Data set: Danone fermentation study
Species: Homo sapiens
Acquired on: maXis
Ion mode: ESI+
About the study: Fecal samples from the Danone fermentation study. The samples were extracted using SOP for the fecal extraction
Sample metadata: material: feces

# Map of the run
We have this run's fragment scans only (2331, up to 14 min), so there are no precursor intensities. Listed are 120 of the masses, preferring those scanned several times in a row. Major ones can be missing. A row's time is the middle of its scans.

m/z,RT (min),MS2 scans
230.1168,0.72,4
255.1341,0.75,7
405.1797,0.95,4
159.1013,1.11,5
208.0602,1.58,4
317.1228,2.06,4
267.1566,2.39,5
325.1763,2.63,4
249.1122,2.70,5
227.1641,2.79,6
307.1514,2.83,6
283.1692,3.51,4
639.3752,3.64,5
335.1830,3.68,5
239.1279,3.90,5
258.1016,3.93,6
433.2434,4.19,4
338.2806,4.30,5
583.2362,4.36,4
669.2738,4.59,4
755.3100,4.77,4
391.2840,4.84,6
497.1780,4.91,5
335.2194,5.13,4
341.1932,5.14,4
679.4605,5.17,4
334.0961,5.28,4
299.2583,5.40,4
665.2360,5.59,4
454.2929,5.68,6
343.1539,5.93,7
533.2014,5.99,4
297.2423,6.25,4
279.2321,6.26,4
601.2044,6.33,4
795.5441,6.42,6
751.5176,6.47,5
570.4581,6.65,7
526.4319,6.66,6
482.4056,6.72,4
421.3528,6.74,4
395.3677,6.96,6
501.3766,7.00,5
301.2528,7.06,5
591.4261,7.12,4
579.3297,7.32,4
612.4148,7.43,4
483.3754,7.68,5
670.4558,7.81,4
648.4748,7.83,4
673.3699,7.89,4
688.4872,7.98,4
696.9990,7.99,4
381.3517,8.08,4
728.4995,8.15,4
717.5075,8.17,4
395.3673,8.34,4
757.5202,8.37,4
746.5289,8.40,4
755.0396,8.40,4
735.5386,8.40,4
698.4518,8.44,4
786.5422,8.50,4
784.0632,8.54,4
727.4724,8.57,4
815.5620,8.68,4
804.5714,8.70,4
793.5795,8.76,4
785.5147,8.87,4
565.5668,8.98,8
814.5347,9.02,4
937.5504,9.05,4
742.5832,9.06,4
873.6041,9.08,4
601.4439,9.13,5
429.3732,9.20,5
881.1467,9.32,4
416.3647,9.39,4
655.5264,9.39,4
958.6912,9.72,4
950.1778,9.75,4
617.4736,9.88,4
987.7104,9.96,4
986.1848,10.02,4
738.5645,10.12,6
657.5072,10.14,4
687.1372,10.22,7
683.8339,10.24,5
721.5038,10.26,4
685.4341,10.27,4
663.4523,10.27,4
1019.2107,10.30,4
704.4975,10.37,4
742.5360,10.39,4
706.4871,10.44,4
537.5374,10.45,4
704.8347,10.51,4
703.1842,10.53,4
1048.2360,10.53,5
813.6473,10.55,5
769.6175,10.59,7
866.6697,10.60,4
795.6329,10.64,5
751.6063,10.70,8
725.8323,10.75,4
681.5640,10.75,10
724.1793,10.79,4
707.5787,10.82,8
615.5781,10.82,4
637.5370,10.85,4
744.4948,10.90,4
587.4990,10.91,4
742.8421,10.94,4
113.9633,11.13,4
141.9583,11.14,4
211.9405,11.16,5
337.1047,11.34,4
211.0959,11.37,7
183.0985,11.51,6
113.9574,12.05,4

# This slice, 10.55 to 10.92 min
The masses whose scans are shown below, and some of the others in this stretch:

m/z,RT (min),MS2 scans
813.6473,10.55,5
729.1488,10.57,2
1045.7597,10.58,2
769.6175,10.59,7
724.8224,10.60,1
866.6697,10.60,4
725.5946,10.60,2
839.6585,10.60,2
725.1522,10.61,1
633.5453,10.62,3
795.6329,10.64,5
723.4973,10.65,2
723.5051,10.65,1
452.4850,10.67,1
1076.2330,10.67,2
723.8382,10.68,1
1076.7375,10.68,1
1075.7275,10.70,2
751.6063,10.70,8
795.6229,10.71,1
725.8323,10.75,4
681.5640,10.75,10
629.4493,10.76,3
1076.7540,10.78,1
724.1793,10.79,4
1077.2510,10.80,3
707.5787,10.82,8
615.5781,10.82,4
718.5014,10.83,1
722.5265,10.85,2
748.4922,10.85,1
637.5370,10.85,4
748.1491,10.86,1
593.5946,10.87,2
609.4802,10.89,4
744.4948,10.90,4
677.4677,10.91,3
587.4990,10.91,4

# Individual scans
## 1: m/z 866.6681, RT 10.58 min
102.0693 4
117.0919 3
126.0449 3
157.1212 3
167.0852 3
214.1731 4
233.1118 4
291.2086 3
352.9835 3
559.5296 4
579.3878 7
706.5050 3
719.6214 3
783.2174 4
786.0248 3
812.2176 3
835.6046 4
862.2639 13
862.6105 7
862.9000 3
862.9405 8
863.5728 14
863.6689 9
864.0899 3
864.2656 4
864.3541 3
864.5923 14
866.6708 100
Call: Best ion formula, uncertain: C48H93NNaO10+. Another ion of the same compound would help confirm this.

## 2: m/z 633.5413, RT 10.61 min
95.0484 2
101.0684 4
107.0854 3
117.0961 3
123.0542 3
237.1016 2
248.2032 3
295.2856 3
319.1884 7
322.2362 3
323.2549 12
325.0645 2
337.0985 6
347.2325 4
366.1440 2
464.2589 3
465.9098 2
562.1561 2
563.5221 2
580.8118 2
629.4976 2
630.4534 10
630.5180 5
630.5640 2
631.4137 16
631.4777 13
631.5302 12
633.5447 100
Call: Best ion formula, uncertain: C38H74NaO5+. Another ion of the same compound would help confirm this.

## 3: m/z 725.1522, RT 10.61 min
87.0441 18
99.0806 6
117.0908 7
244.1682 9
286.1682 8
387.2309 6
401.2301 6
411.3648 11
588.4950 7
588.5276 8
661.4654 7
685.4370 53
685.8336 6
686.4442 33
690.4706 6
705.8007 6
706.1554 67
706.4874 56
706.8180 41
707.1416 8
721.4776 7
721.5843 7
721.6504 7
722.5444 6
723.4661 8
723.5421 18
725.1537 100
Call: Neutral losses: H2O to 707.1416. Low-mass fragments fit 117.0908 C6H13O2+, 99.0806 C6H11O+, 87.0441 C4H7O2+. No confident formula. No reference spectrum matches.

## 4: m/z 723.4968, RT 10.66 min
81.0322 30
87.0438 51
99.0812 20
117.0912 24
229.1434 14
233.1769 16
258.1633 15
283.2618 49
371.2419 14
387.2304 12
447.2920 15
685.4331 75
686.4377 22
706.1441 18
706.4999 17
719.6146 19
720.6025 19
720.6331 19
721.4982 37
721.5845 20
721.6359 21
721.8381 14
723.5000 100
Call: Low-mass fragments fit 117.0912 C6H13O2+, 87.0438 C4H7O2+. No confident formula. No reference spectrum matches.

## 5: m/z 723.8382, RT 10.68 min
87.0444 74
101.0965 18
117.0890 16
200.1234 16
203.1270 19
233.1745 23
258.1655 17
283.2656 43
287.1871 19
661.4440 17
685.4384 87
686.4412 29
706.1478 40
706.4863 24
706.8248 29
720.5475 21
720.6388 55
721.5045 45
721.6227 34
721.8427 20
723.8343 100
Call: Low-mass fragments fit 101.0965 C6H13O+, 87.0444 C4H7O2+. No confident formula. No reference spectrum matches.

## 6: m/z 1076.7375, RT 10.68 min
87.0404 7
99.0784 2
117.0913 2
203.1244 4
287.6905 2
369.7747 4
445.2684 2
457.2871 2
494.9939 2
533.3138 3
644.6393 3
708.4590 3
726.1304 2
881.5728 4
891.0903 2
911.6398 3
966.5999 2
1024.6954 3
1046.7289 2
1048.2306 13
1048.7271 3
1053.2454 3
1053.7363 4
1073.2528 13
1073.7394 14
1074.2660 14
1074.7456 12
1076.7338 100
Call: Neutral losses: CH2O to 1046.7289. Low-mass fragments fit 117.0913 C6H13O2+. No confident formula. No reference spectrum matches.

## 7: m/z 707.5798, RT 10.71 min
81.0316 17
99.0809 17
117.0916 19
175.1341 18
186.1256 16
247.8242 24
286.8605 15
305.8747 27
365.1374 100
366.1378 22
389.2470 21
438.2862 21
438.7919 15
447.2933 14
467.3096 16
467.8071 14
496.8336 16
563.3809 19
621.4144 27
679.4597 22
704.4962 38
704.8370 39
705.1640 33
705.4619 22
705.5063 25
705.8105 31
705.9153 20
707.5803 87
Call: Low-mass fragments fit 99.0809 C6H11O+. No confident formula. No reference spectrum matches.

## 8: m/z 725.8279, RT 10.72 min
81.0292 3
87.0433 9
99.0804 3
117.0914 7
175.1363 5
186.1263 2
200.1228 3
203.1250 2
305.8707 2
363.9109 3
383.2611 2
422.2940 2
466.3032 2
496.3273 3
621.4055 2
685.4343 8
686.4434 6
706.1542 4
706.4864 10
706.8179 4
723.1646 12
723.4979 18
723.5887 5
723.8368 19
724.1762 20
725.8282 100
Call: Low-mass fragments fit 117.0914 C6H13O2+, 99.0804 C6H11O+, 87.0433 C4H7O2+. No confident formula. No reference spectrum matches.

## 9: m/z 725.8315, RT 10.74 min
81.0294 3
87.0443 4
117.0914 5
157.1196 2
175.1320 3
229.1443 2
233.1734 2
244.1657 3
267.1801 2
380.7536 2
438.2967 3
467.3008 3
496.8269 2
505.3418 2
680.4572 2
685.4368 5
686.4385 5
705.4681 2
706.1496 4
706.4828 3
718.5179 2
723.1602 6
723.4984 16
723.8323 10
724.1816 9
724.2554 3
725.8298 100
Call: Low-mass fragments fit 117.0914 C6H13O2+, 87.0443 C4H7O2+. No confident formula. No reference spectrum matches.

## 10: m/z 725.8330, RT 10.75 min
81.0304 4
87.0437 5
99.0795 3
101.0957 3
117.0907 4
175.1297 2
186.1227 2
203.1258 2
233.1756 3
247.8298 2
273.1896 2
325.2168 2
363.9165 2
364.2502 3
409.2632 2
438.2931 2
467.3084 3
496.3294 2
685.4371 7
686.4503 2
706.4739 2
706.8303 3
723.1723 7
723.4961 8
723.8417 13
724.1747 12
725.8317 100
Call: Low-mass fragments fit 117.0907 C6H13O2+, 87.0437 C4H7O2+. No confident formula. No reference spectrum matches.

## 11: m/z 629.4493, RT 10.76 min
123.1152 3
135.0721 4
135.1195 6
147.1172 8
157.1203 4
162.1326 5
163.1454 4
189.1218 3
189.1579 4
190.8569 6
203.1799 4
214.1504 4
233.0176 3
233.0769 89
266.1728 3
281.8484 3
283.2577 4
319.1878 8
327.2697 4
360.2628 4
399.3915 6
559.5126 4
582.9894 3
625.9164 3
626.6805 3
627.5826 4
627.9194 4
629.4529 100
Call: Best ion formula, uncertain: C37H61N2O6+. This scan alone may not settle the call.

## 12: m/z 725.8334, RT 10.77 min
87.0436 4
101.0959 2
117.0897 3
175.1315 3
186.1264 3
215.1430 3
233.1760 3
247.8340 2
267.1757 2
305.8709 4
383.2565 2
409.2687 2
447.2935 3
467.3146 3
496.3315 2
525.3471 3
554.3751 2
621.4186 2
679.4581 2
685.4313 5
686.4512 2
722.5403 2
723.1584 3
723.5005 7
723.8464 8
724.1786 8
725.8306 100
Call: Low-mass fragments fit 101.0959 C6H13O+, 87.0436 C4H7O2+. No confident formula. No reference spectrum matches.

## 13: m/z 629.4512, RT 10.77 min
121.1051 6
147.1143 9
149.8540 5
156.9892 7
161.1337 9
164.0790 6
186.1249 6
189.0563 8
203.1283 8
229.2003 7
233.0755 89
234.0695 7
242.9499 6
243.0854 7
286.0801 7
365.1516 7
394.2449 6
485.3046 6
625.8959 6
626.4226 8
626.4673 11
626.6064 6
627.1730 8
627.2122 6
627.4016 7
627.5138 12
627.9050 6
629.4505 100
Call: Best ion formula, uncertain: C37H61N2O6+. This scan alone may not settle the call.

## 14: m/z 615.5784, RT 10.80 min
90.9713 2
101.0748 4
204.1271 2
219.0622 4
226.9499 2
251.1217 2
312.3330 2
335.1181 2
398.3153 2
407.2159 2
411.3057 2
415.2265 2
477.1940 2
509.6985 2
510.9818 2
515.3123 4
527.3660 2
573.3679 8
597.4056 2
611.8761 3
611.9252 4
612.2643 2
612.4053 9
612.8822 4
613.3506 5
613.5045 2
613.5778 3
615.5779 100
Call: Best ion formula, uncertain: C38H76N2NaO2+. Another ion of the same compound would help confirm this.

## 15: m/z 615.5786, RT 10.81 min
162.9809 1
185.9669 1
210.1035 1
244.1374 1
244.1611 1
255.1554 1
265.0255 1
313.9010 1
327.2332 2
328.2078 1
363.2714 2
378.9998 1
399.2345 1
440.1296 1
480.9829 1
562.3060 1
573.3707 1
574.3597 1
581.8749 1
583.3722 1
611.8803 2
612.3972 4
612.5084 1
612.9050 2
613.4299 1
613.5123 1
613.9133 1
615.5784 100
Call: Best ion formula, uncertain: C38H76N2NaO2+. Another ion of the same compound would help confirm this.

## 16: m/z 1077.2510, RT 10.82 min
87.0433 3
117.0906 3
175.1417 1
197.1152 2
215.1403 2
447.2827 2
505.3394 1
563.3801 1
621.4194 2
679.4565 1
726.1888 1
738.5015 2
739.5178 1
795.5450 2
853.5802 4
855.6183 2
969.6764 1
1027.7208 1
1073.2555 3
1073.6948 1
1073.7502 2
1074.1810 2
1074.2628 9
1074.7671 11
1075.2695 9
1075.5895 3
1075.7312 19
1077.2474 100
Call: Low-mass fragments fit 117.0906 C6H13O2+, 87.0433 C4H7O2+. No confident formula. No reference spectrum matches.

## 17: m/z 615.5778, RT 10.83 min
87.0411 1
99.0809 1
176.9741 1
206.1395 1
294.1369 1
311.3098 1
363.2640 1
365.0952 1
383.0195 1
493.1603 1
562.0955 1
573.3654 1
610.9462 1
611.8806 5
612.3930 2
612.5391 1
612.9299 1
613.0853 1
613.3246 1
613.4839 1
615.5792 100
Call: Best ion formula, uncertain: C38H76N2NaO2+. Another ion of the same compound would help confirm this.

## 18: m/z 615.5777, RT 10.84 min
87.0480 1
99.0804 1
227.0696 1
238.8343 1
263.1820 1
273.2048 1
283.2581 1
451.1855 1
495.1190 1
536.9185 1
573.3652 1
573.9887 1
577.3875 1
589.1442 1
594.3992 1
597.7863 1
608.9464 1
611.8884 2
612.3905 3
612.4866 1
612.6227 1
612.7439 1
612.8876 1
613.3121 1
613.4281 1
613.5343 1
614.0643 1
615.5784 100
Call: Best ion formula, uncertain: C38H76N2NaO2+. Another ion of the same compound would help confirm this.

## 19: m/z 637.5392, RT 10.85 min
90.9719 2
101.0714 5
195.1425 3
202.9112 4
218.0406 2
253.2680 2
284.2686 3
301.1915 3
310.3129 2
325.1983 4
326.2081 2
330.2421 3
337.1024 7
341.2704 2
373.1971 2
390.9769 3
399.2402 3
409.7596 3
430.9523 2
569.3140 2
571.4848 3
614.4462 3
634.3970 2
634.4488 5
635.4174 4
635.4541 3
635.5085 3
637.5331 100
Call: Reads as inorganic or metal-containing ion. This scan alone may not settle the call.

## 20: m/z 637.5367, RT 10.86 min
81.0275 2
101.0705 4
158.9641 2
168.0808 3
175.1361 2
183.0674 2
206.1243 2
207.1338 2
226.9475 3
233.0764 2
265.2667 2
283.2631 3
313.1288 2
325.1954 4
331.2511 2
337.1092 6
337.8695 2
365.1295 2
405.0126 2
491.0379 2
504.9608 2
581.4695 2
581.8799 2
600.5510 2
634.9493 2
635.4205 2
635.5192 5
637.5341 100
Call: Reads as inorganic or metal-containing ion. This scan alone may not settle the call.

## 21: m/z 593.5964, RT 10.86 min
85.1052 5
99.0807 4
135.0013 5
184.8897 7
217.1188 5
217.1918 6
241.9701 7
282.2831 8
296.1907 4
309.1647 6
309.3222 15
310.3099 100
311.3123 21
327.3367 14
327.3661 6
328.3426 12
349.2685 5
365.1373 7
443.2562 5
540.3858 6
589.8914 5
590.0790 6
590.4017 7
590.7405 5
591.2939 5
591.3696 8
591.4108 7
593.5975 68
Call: Assigned ions: 327.3367 C20H43N2O+, 310.3099 C20H40NO+, 99.0807 C6H11O+. Tentatively CCCCCCCCCCCCCCCCCC(=O)NCCNC(=O)CCCCCCCCCCCCCCCCC or a related isomer (C38H76N2O2, [M+H]+). Likely class: Fatty Acyls.

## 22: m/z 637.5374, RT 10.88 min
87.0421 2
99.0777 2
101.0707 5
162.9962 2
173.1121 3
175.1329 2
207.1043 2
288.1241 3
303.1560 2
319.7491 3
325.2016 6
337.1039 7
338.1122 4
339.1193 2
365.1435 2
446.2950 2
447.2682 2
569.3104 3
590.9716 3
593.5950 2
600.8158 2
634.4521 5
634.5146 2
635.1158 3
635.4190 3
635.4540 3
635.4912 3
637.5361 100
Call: Reads as inorganic or metal-containing ion. This scan alone may not settle the call.

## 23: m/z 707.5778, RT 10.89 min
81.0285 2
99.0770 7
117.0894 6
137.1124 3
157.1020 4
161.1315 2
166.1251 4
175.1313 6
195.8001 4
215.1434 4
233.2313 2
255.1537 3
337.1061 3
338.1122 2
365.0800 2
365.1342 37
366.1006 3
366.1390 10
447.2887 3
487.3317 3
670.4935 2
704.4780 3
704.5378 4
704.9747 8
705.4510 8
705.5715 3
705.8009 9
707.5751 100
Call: Low-mass fragments fit 161.1315 C12H17+. No confident formula. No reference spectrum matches.

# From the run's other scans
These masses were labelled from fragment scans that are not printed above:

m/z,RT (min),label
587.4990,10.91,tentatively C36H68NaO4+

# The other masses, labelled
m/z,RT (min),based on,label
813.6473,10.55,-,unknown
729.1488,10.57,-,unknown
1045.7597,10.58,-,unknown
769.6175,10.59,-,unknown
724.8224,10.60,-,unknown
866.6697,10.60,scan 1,tentatively C48H93NNaO10+
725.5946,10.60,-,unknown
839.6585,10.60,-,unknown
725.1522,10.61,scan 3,unknown
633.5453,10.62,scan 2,tentatively C38H74NaO5+
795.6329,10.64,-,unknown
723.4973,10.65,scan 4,unknown
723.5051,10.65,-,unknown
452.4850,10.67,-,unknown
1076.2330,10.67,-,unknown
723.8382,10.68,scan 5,unknown
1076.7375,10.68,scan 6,unknown
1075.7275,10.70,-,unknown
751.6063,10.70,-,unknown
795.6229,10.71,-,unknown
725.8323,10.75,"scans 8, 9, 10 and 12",unknown
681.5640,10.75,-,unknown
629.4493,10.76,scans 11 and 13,tentatively C37H61N2O6+
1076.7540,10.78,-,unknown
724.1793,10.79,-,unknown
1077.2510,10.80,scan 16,unknown
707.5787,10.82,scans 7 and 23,unknown
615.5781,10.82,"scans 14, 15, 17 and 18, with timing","probably [M+Na]+ of the molecule that gives 593.5946 (C38H76N2O2), usually a lab contaminant"
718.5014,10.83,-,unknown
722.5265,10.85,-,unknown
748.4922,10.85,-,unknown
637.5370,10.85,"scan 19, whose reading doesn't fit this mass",unknown
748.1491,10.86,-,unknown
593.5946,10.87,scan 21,"tentatively CCCCCCCCCCCCCCCCCC(=O)NCCNC(=O)CCCCCCCCCCCCCCCCC or an isomer, C38H76N2O2 [M+H]+, usually a lab contaminant"
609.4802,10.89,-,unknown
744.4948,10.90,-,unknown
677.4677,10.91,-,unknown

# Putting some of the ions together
- At 10.87 min, 2 masses probably come from one molecule, tentatively CCCCCCCCCCCCCCCCCC(=O)NCCNC(=O)CCCCCCCCCCCCCCCCC or an isomer (C38H76N2O2), usually a lab contaminant: 593.5946 [M+H]+ and 615.5781 [M+Na]+.